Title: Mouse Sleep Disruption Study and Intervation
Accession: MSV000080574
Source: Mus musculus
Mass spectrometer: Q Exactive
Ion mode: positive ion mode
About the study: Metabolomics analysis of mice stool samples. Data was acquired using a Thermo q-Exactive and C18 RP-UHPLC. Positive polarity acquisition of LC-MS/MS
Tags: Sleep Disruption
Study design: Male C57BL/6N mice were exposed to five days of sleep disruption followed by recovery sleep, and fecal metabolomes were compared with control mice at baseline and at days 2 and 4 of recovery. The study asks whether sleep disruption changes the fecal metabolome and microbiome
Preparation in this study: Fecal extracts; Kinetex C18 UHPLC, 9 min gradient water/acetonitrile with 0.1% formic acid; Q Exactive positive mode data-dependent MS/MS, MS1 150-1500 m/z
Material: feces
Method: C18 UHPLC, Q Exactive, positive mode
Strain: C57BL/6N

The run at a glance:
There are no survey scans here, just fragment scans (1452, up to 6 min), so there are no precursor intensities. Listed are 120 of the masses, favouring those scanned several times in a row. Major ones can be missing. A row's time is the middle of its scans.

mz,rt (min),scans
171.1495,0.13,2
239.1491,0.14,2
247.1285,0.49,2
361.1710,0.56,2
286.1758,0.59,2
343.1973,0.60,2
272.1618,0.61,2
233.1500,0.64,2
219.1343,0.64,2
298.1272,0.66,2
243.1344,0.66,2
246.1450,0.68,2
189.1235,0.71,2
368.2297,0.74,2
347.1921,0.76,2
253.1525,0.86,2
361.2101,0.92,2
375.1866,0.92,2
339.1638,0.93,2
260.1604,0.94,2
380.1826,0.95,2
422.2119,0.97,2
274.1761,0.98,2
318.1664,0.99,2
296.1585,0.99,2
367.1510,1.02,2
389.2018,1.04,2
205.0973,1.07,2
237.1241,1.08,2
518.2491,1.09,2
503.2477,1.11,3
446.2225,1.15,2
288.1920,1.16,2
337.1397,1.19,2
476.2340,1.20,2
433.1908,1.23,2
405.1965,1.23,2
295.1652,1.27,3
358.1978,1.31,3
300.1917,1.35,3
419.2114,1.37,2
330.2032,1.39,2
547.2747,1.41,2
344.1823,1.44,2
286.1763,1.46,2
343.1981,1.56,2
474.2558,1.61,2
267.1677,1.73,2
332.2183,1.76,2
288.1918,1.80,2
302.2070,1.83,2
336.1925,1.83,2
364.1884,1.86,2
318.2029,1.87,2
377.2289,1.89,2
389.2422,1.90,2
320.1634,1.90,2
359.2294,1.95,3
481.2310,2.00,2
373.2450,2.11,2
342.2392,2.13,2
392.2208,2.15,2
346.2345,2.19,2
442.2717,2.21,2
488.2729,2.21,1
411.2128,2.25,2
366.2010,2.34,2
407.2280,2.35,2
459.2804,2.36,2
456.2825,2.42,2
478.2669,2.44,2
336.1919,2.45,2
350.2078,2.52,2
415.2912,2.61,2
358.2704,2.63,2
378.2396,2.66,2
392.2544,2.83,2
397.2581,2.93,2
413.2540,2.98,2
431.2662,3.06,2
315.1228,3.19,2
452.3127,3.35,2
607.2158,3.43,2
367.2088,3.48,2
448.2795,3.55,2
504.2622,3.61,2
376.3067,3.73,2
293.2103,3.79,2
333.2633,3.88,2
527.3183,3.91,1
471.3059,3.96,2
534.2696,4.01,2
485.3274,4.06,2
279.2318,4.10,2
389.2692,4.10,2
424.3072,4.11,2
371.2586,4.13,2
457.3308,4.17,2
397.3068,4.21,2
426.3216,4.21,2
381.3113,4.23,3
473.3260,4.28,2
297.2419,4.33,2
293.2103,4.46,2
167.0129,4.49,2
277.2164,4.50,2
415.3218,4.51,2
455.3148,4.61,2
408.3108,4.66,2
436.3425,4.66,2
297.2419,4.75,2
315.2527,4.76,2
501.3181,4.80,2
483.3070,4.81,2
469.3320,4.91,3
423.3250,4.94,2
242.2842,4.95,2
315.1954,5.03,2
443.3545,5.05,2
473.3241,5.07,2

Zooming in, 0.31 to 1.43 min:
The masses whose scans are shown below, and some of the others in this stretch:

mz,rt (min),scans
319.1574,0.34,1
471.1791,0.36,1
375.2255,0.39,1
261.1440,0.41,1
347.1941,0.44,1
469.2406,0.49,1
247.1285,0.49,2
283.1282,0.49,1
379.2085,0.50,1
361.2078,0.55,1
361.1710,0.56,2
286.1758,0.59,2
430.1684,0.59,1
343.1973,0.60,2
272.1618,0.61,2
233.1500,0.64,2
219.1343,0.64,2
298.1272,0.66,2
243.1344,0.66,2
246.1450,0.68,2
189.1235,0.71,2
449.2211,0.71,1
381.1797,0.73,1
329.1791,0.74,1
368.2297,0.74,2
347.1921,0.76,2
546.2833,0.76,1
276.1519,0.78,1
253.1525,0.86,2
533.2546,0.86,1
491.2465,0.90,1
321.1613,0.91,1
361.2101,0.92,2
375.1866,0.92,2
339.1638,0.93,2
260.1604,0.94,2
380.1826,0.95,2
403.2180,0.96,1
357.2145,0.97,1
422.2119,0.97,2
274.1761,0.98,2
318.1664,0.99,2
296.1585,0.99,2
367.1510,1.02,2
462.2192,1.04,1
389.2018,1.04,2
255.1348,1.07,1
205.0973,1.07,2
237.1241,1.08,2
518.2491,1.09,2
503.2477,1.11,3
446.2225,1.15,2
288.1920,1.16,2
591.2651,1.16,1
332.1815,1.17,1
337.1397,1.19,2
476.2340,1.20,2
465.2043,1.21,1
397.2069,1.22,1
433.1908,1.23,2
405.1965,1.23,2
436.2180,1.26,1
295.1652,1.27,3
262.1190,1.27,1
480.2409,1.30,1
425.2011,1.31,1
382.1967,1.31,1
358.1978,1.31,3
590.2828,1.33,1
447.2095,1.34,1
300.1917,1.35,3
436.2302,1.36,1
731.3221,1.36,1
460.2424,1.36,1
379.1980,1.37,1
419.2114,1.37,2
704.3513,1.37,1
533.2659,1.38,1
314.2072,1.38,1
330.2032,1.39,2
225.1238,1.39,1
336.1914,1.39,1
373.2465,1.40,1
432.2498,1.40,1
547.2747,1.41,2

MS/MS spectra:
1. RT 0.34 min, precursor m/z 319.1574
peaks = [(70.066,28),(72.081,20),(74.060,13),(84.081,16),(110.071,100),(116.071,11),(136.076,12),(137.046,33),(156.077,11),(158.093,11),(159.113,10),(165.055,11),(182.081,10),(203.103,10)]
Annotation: Fragments with one fitting formula: 116.071 C5H10NO2+, 84.081 C5H10N+, 74.060 C3H8NO+, 72.081 C4H10N+, 70.066 C4H8N+. Formula: undetermined. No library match.

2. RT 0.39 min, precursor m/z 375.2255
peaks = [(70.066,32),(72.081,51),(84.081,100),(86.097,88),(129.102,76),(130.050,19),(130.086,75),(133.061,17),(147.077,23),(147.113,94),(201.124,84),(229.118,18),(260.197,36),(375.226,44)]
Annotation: [M+H]+ of C16H30N4O6; a weak lead is glutamylvalyllysine, CC(C)C(NC(=O)C(N)CCC(=O)O)C(=O)NC(CCCCN)C(=O)O or something close to it. (p = 0.52). Class: Polypeptides.
Fragment ions: 70.066 C4H8N+ | 72.081 C4H10N+ | 84.081 C5H10N+ | 86.097 C5H12N+ | 129.102 C6H13N2O+ | 130.050 C5H8NO3+ | 130.086 C6H12NO2+ | 133.061 C4H9N2O3+ | 147.077 C5H11N2O3+ | 147.113 C6H15N2O2+ | 201.124 C9H17N2O3+ | 229.118 C10H17N2O4+ | 260.197 C12H26N3O3+ | 375.226 C16H31N4O6+ precursor

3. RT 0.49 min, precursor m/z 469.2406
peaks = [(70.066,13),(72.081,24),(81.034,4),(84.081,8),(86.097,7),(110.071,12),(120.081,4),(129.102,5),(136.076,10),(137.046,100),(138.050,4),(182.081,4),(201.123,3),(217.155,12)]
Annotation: Best ion formula, uncertain: C20H33N6O7+. This spectrum alone may not be enough to confirm it. (p = 0.66).
Possible structures for C20H32N6O7 [M+H]+ (probability): CC(C)CC(NC(=O)C(C)NC(=O)C(CCC(=O)O)NC(=O)C(N)Cc1cnc[nH]1)C(=O)O (in silico), p=0.07 | CCC(C)C(NC(=O)C(C)NC(=O)C(CCC(=O)O)NC(=O)C(N)Cc1cnc[nH]1)C(=O)O (in silico), p=0.04 | none of these, p=0.89
Fragment ions: 70.066 C4H8N+ | 72.081 C4H10N+ | 81.034 C5H5O+ | 84.081 C5H10N+ | 86.097 C5H12N+ | 110.071 C5H8N3+ | 129.102 C6H13N2O+ | 136.076 C8H10NO+ | 137.046 C5H5N4O+ | 217.155 C10H21N2O3+

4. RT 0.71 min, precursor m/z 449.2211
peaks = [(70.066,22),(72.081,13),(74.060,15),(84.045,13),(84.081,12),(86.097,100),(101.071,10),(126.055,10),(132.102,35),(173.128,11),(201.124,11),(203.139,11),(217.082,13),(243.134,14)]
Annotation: Best ion formula, uncertain: C18H33N4O9+. This scan alone may not settle the call. (p = 0.68).
Fragment ions: 70.066 C4H8N+ | 72.081 C4H10N+ | 74.060 C3H8NO+ | 84.045 C4H6NO+ | 84.081 C5H10N+ | 86.097 C5H12N+ | 101.071 C4H9N2O+ | 126.055 C6H8NO2+ | 132.102 C6H14NO2+ | 173.128 C8H17N2O2+ | 201.124 C9H17N2O3+ | 203.139 C9H19N2O3+ | 217.082 C8H13N2O5+ | 243.134 C11H19N2O4+

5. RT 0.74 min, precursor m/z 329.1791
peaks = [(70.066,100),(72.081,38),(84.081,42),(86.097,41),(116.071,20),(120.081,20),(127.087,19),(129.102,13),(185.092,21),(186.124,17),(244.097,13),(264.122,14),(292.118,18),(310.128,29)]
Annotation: Best ion formula, uncertain: C12H26N4NaO5+. Another ion of the same compound would help confirm this. (p = 0.63).
Fragment ions: 70.066 C4H8N+ | 72.081 C4H10N+ | 84.081 C5H10N+ | 86.097 C5H12N+ | 116.071 C5H10NO2+ | 127.087 C6H11N2O+ | 129.102 C6H13N2O+ | 185.092 C8H13N2O3+ | 186.124 C8H16N3O2+

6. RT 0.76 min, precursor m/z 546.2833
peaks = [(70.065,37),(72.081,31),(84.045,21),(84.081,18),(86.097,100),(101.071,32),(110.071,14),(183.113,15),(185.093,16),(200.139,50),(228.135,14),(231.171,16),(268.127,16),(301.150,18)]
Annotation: C22H40N7O9+; most likely C22H39N7O9 as [M+H]+. No structure assigned. (p = 0.89).
Fragment ions: 70.065 C4H8N+ | 72.081 C4H10N+ | 84.045 C4H6NO+ | 84.081 C5H10N+ | 86.097 C5H12N+ | 101.071 C4H9N2O+ | 110.071 C5H8N3+ | 183.113 C9H15N2O2+ | 185.093 C8H13N2O3+ | 200.139 C9H18N3O2+ | 228.135 C10H18N3O3+ | 231.171 C11H23N2O3+

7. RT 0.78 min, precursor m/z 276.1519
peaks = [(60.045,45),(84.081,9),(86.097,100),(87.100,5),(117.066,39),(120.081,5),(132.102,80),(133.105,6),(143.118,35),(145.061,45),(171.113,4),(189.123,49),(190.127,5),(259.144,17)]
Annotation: Fragments with one fitting formula: 86.097 C5H12N+, 84.081 C5H10N+, 60.045 C2H6NO+. Formula: undetermined. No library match.

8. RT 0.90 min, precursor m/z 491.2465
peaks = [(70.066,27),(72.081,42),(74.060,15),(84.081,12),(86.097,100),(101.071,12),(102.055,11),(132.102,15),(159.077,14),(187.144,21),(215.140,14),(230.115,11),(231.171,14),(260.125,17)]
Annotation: Fragments with one fitting formula: 102.055 C4H8NO2+, 101.071 C4H9N2O+, 86.097 C5H12N+, 84.081 C5H10N+, 74.060 C3H8NO+, 72.081 C4H10N+, 70.066 C4H8N+. Formula: undetermined. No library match.

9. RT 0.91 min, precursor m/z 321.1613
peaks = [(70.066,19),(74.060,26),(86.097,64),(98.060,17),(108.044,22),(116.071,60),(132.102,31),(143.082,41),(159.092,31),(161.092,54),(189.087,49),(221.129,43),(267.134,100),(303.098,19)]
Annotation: Fragments with one fitting formula: 159.092 C10H11N2+, 116.071 C5H10NO2+, 86.097 C5H12N+, 74.060 C3H8NO+, 70.066 C4H8N+. Formula: undetermined. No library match.

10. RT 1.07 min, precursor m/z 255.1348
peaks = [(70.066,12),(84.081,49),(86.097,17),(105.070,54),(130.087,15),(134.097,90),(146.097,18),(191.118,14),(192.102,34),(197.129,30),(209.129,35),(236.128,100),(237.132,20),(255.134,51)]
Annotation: Ion formula C12H19N2O4+; adduct and structure open. (p = 0.93). Class: Carboxylic acids and derivatives. This scan alone may not settle the call.
Fragment ions: 70.066 C4H8N+ | 84.081 C5H10N+ | 86.097 C5H12N+ | 105.070 C8H9+ | 130.087 C6H12NO2+ | 134.097 C9H12N+ | 146.097 C10H12N+ | 191.118 C11H15N2O+ loss of CH2O2 + H2O | 192.102 C11H14NO2+ loss of CH5NO2 | 197.129 C10H17N2O2+ loss of C2H2O2 | 209.129 C11H17N2O2+ loss of CH2O2 | 255.134 C12H19N2O4+ precursor

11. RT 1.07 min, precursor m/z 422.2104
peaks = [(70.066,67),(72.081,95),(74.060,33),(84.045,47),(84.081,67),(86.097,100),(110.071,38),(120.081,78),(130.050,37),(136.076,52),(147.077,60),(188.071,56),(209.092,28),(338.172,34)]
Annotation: Fragments with one fitting formula: 130.050 C5H8NO3+, 86.097 C5H12N+, 84.081 C5H10N+, 84.045 C4H6NO+, 74.060 C3H8NO+, 72.081 C4H10N+, 70.066 C4H8N+. Formula: undetermined. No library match.

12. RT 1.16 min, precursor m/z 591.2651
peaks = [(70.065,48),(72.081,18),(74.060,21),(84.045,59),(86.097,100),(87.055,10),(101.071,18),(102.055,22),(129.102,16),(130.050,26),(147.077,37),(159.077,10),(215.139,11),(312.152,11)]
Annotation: Fragments with one fitting formula: 130.050 C5H8NO3+, 102.055 C4H8NO2+, 101.071 C4H9N2O+, 87.055 C3H7N2O+, 86.097 C5H12N+, 84.045 C4H6NO+, 74.060 C3H8NO+, 72.081 C4H10N+, 70.065 C4H8N+. Formula: undetermined. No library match.

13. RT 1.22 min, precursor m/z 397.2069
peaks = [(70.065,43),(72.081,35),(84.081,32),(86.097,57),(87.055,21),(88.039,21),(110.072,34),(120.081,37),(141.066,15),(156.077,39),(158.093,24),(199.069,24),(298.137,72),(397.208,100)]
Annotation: Best ion formula, uncertain: C18H29N4O6+. This spectrum alone may not be enough to confirm it. (p = 0.70).
Possible structures for C18H28N4O6 [M+H]+ (probability): CC(C)CC(NC(=O)CNC(=O)C1CCC(=O)N1)C(=O)N1CCCC1C(=O)O (in silico), p=0.09 | CCC(C)C(NC(=O)CNC(=O)C1CCC(=O)N1)C(=O)N1CCCC1C(=O)O (in silico), p=0.04 | none of these, p=0.87
Fragment ions: 70.065 C4H8N+ | 72.081 C4H10N+ | 84.081 C5H10N+ | 86.097 C5H12N+ | 87.055 C3H7N2O+ | 88.039 C3H6NO2+ | 110.072 C5H8N3+ | 141.066 C6H9N2O2+ | 156.077 C6H10N3O2+ | 158.093 C6H12N3O2+ | 397.208 C18H29N4O6+ precursor

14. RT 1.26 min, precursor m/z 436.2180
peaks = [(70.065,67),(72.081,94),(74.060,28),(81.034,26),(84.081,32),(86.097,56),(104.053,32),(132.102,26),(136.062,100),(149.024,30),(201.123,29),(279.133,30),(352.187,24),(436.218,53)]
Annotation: Fragments with one fitting formula: 86.097 C5H12N+, 84.081 C5H10N+, 74.060 C3H8NO+, 72.081 C4H10N+, 70.065 C4H8N+. Formula: undetermined. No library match.

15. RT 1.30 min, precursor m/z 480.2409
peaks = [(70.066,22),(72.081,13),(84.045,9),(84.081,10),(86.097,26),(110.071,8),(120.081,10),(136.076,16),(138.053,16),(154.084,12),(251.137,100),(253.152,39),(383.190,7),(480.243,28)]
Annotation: Fragments with one fitting formula: 86.097 C5H12N+, 84.081 C5H10N+, 84.045 C4H6NO+, 72.081 C4H10N+, 70.066 C4H8N+. Formula: undetermined. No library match.

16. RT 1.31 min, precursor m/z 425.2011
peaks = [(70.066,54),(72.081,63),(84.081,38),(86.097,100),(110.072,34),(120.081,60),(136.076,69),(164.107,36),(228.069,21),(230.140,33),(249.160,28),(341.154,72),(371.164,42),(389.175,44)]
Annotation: C17H30N4NaO7+; most likely C17H30N4O7 as [M+Na]+. No structure assigned. Another ion of the same compound would help confirm this. (p = 0.86).
Fragment ions: 70.066 C4H8N+ | 72.081 C4H10N+ | 84.081 C5H10N+ | 86.097 C5H12N+ | 110.072 C5H8N3+ | 136.076 C8H10NO+ | 164.107 C10H14NO+ | 230.140 C11H20NO4+ | 249.160 C14H21N2O2+

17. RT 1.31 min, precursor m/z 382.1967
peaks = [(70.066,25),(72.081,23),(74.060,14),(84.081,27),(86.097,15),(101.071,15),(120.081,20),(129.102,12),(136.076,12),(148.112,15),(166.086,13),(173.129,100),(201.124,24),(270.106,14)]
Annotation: [M+H]+ of C18H27N3O6; a weak lead is Thr-Val-Tyr, CC(C)C(NC(=O)C(N)C(C)O)C(=O)NC(Cc1ccc(O)cc1)C(=O)O or something close to it. (p = 0.52).
Possible structures for C18H27N3O6 [M+H]+ (probability): Thr-Val-Tyr, CC(C)C(NC(=O)C(N)C(C)O)C(=O)NC(Cc1ccc(O)cc1)C(=O)O, p=0.20 | Val-Thr-Tyr, CC(C)C(N)C(=O)NC(C(=O)NC(Cc1ccc(O)cc1)C(=O)O)C(C)O, p=0.05 | Ser-Ile-Tyr, CCC(C)C(NC(=O)C(N)CO)C(=O)NC(Cc1ccc(O)cc1)C(=O)O, p=0.05 | none of these, p=0.70
Fragment ions: 70.066 C4H8N+ | 72.081 C4H10N+ | 74.060 C3H8NO+ | 84.081 C5H10N+ | 86.097 C5H12N+ | 101.071 C4H9N2O+ | 129.102 C6H13N2O+ | 136.076 C8H10NO+ | 148.112 C10H14N+ | 166.086 C9H12NO2+ | 173.129 C8H17N2O2+ | 201.124 C9H17N2O3+

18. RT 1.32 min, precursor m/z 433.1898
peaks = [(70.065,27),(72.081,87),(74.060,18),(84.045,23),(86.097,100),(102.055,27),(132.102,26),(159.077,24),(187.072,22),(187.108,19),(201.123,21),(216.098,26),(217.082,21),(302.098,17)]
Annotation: C17H29N4O9+; most likely C17H28N4O9 as [M+H]+. No structure assigned. This scan alone may not settle the call. (p = 0.75).
Fragment ions: 70.065 C4H8N+ | 72.081 C4H10N+ | 74.060 C3H8NO+ | 84.045 C4H6NO+ | 86.097 C5H12N+ | 102.055 C4H8NO2+ | 132.102 C6H14NO2+ | 159.077 C6H11N2O3+ | 187.072 C7H11N2O4+ | 187.108 C8H15N2O3+ | 201.123 C9H17N2O3+ | 216.098 C8H14N3O4+ | 217.082 C8H13N2O5+ | 302.098 C11H16N3O7+

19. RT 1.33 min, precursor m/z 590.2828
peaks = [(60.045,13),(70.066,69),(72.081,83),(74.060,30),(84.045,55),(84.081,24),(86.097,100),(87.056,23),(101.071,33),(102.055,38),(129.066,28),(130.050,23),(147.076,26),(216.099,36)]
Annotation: Fragments with one fitting formula: 147.076 C5H11N2O3+, 130.050 C5H8NO3+, 102.055 C4H8NO2+, 101.071 C4H9N2O+, 87.056 C3H7N2O+, 86.097 C5H12N+, 84.081 C5H10N+, 84.045 C4H6NO+, 74.060 C3H8NO+, 72.081 C4H10N+, 70.066 C4H8N+, 60.045 C2H6NO+. Formula: undetermined. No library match.

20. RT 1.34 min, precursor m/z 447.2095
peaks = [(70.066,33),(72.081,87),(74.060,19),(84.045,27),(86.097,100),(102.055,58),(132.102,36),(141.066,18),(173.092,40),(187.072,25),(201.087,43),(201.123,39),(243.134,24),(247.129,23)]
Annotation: C18H31N4O9+; most likely C18H30N4O9 as [M+H]+. No structure assigned. (p = 0.78).
Fragment ions: 70.066 C4H8N+ | 72.081 C4H10N+ | 74.060 C3H8NO+ | 84.045 C4H6NO+ | 86.097 C5H12N+ | 102.055 C4H8NO2+ | 132.102 C6H14NO2+ | 141.066 C6H9N2O2+ | 173.092 C7H13N2O3+ | 187.072 C7H11N2O4+ | 201.087 C8H13N2O4+ | 201.123 C9H17N2O3+ | 243.134 C11H19N2O4+ | 247.129 C10H19N2O5+

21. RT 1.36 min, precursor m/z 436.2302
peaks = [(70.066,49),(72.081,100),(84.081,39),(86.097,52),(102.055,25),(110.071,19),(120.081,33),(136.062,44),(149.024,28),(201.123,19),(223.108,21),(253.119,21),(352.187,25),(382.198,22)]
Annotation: Precursor loses 3 H2O to 382.198. Fragments with one fitting formula: 102.055 C4H8NO2+, 86.097 C5H12N+, 84.081 C5H10N+, 72.081 C4H10N+, 70.066 C4H8N+. Formula: undetermined. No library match.

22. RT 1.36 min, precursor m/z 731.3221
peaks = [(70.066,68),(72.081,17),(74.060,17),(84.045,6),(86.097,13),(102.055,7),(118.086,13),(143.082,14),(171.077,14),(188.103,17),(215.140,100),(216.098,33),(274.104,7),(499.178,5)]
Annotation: C29H47N8O14+; most likely C29H46N8O14 as [M+H]+. No structure assigned. (p = 0.77).
Fragment ions: 70.066 C4H8N+ | 72.081 C4H10N+ | 74.060 C3H8NO+ | 84.045 C4H6NO+ | 86.097 C5H12N+ | 102.055 C4H8NO2+ | 118.086 C5H12NO2+ | 143.082 C6H11N2O2+ | 171.077 C7H11N2O3+ | 188.103 C7H14N3O3+ | 215.140 C10H19N2O3+

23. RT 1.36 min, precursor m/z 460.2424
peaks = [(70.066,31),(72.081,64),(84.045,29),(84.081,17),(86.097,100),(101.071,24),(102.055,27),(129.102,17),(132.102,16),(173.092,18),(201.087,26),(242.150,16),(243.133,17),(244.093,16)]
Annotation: C19H34N5O8+; most likely C19H33N5O8 as [M+H]+. No structure assigned. (p = 0.84).
Fragment ions: 70.066 C4H8N+ | 72.081 C4H10N+ | 84.045 C4H6NO+ | 84.081 C5H10N+ | 86.097 C5H12N+ | 101.071 C4H9N2O+ | 102.055 C4H8NO2+ | 129.102 C6H13N2O+ | 132.102 C6H14NO2+ | 173.092 C7H13N2O3+ | 201.087 C8H13N2O4+ | 242.150 C11H20N3O3+ | 244.093 C9H14N3O5+

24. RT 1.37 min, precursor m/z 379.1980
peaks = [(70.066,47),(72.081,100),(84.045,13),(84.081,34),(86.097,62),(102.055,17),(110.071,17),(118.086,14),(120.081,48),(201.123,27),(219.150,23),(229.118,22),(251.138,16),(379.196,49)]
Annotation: Fragments with one fitting formula: 118.086 C5H12NO2+, 102.055 C4H8NO2+, 86.097 C5H12N+, 84.081 C5H10N+, 84.045 C4H6NO+, 72.081 C4H10N+, 70.066 C4H8N+. Formula: undetermined. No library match.

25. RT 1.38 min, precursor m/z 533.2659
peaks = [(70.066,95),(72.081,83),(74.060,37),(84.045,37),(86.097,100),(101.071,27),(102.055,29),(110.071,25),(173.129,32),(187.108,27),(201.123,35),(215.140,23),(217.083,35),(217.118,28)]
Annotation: Fragments with one fitting formula: 102.055 C4H8NO2+, 101.071 C4H9N2O+, 86.097 C5H12N+, 84.045 C4H6NO+, 74.060 C3H8NO+, 72.081 C4H10N+, 70.066 C4H8N+. Formula: undetermined. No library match.

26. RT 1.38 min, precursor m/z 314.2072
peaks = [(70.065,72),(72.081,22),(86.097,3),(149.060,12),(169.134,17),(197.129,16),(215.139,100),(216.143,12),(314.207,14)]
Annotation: [M+H]+ of C15H27N3O4; a weak lead is Val-Pro-Val, CC(C)C(N)C(=O)N1CCCC1C(=O)NC(C(=O)O)C(C)C or something close to it. (p = 0.57).
Fragment ions: 70.065 C4H8N+ | 72.081 C4H10N+ | 149.060 C9H9O2+ | 169.134 C9H17N2O+ | 197.129 C10H17N2O2+ | 215.139 C10H19N2O3+ loss of C5H9NO | 314.207 C15H28N3O4+ precursor

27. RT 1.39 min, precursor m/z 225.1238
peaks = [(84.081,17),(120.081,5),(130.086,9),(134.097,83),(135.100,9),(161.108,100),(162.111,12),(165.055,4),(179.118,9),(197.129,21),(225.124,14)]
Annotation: C11H17N2O3+; most likely C11H16N2O3 as [M+H]+. No structure assigned. (p = 0.81). Class: Carboxylic acids and derivatives.
Possible structures for C11H16N2O3 [M+H]+ (probability): 2-amino-6-(2-formylpyrrol-1-yl)hexanoic acid, NC(CCCCn1cccc1C=O)C(=O)O, p=0.20 | O=CNC(CCCCn1cccc1)C(=O)O (in silico), p=0.05 | none of these, p=0.75
Fragment ions: 84.081 C5H10N+ | 130.086 C6H12NO2+ loss of C5H5NO | 134.097 C9H12N+ loss of C2H5NO3 | 161.108 C10H13N2+ loss of CH2O2 + H2O | 165.055 C9H9O3+ loss of C2H8N2 | 179.118 C10H15N2O+ loss of CH2O2 | 197.129 C10H17N2O2+ loss of CO | 225.124 C11H17N2O3+ precursor

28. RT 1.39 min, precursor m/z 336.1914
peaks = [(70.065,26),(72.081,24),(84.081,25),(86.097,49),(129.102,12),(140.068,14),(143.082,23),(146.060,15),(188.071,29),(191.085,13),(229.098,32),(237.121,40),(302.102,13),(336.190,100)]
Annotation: Appears at about the same time as scan 26, and the two masses fit one molecule, C15H27N3O4, as [M+H]+ there and [M+Na]+ here. From this scan alone: Best ion formula, uncertain: C17H26N3O4+. This spectrum alone may not be enough to confirm it. (p = 0.57).
Possible structures for C17H25N3O4 [M+H]+ (probability): Val-Ala-Phe, CC(NC(=O)C(N)C(C)C)C(=O)NC(Cc1ccccc1)C(=O)O, p=0.19 | Ala-Val-Phe, CC(N)C(=O)NC(C(=O)NC(Cc1ccccc1)C(=O)O)C(C)C, p=0.06 | Gly-Leu-Phe, CC(C)CC(NC(=O)CN)C(=O)NC(Cc1ccccc1)C(=O)O, p=0.03 | none of these, p=0.72
Fragment ions: 70.065 C4H8N+ | 72.081 C4H10N+ | 84.081 C5H10N+ | 86.097 C5H12N+ | 129.102 C6H13N2O+ | 143.082 C6H11N2O2+ | 146.060 C9H8NO+ | 188.071 C11H10NO2+ | 191.085 C15H11+ | 336.190 C17H26N3O4+ precursor

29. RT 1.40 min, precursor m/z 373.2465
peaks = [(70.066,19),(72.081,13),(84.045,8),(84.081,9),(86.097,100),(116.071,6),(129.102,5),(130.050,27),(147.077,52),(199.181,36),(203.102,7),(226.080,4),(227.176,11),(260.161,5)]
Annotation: [M+H]+ of C17H32N4O5; a weak lead is Ile-Ile-Gln, CCC(C)C(N)C(=O)NC(C(=O)NC(CCC(N)=O)C(=O)O)C(C)CC or something close to it. (p = 0.52). Class: Polypeptides.
Possible structures for C17H32N4O5 [M+H]+ (probability): Ile-Ile-Gln, CCC(C)C(N)C(=O)NC(C(=O)NC(CCC(N)=O)C(=O)O)C(C)CC, p=0.12 | Ile-Leu-Gln, CCC(C)C(N)C(=O)NC(CC(C)C)C(=O)NC(CCC(N)=O)C(=O)O, p=0.04 | Leu-Leu-Gln, CC(C)CC(N)C(=O)NC(CC(C)C)C(=O)NC(CCC(N)=O)C(=O)O, p=0.03 | none of these, p=0.81
Fragment ions: 70.066 C4H8N+ | 72.081 C4H10N+ | 84.045 C4H6NO+ | 84.081 C5H10N+ | 86.097 C5H12N+ | 116.071 C5H10NO2+ | 129.102 C6H13N2O+ | 130.050 C5H8NO3+ | 147.077 C5H11N2O3+ | 199.181 C11H23N2O+ | 203.102 C8H15N2O4+ | 227.176 C12H23N2O2+ | 260.161 C11H22N3O4+

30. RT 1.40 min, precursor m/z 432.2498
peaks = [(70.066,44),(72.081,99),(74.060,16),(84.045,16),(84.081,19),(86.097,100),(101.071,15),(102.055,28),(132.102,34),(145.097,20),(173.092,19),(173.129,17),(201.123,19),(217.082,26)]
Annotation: Fragments with one fitting formula: 102.055 C4H8NO2+, 101.071 C4H9N2O+, 86.097 C5H12N+, 84.081 C5H10N+, 84.045 C4H6NO+, 74.060 C3H8NO+, 72.081 C4H10N+, 70.066 C4H8N+. Candidate ion formulas, none certain: C23H34N3O5+ 0.16. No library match.

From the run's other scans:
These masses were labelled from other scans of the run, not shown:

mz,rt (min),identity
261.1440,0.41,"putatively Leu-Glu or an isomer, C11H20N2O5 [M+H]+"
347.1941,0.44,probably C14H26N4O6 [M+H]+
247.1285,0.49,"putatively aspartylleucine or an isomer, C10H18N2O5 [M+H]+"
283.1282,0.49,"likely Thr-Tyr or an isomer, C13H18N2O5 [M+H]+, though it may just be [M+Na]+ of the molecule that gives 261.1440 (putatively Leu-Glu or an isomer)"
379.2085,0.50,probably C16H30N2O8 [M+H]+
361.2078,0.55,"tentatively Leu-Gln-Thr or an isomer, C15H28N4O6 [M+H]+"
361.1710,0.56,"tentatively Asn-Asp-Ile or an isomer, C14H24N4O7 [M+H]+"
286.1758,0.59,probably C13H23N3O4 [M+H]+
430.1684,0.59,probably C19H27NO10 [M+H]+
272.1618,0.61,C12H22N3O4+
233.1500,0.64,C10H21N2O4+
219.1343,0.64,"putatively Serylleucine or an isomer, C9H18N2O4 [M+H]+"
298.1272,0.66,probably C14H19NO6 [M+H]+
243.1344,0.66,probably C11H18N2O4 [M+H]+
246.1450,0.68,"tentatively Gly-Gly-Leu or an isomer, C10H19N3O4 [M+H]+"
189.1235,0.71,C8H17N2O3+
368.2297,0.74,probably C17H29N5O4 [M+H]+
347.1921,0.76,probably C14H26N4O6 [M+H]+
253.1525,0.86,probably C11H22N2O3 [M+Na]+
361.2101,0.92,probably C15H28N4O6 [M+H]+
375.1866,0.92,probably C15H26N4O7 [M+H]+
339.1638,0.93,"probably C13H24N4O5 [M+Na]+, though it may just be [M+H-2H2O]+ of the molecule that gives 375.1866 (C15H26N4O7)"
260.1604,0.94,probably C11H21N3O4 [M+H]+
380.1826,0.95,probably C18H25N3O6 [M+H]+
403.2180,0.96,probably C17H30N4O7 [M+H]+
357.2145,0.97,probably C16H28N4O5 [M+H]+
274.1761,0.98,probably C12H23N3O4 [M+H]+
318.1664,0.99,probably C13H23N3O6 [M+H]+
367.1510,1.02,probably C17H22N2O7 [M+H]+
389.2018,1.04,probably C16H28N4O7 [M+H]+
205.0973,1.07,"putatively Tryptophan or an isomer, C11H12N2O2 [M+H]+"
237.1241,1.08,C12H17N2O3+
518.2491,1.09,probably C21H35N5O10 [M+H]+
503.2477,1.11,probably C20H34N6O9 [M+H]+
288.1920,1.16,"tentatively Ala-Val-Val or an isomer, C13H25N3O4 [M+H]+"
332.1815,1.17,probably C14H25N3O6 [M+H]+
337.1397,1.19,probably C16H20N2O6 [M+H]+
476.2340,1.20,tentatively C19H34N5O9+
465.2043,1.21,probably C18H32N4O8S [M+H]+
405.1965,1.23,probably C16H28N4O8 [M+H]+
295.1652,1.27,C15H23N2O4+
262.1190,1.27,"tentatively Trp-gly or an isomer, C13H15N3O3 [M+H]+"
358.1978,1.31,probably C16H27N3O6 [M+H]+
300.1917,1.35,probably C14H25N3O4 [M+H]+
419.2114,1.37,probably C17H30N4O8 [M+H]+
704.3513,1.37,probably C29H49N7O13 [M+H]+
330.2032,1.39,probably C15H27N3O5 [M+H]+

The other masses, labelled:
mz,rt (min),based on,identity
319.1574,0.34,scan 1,unknown
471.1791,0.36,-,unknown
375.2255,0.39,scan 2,"tentatively glutamylvalyllysine or an isomer, C16H30N4O6 [M+H]+"
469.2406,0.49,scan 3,tentatively C20H33N6O7+
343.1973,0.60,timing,probably [M+H-H2O]+ of the molecule that gives 361.2078 (tentatively Leu-Gln-Thr or an isomer)
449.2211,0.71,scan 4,tentatively C18H33N4O9+
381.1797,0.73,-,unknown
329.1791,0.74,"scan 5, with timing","tentatively C12H26N4NaO5+, though it may just be [M+H-H2O]+ of the molecule that gives 347.1921 (C14H26N4O6)"
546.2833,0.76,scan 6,probably C22H39N7O9 [M+H]+
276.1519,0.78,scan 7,unknown
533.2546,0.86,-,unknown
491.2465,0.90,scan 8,unknown
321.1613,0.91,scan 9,unknown
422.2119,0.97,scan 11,unknown
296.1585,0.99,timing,probably [M+Na]+ of the molecule that gives 274.1761 (C12H23N3O4)
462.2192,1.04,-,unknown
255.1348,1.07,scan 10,probably C12H19N2O4+
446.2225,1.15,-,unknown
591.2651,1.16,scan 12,unknown
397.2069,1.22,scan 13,tentatively C18H29N4O6+
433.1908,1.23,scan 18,probably C17H28N4O9 [M+H]+
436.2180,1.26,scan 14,unknown
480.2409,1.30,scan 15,unknown
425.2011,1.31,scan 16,probably C17H30N4O7 [M+Na]+
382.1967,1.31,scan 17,"tentatively Thr-Val-Tyr or an isomer, C18H27N3O6 [M+H]+"
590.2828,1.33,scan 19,unknown
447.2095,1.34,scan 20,probably C18H30N4O9 [M+H]+
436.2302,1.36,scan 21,unknown
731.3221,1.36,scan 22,probably C29H46N8O14 [M+H]+
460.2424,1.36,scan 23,probably C19H33N5O8 [M+H]+
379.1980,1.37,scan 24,unknown
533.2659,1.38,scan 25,unknown
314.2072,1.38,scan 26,"tentatively Val-Pro-Val or an isomer, C15H27N3O4 [M+H]+"
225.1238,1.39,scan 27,probably C11H16N2O3 [M+H]+
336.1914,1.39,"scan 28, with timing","tentatively C17H26N3O4+, though it may just be [M+Na]+ of the molecule that gives 314.2072 (tentatively Val-Pro-Val or an isomer)"
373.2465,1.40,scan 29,"tentatively Ile-Ile-Gln or an isomer, C17H32N4O5 [M+H]+"
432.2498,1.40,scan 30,unknown
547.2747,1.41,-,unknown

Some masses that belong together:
- At 0.55 min, 2 masses probably come from one molecule, tentatively Leu-Gln-Thr or an isomer (C15H28N4O6): 361.2078 [M+H]+ and 343.1973 [M+H-H2O]+.
- At 0.98 min, 2 masses probably come from one molecule, C12H23N3O4: 274.1761 [M+H]+ and 296.1585 [M+Na]+.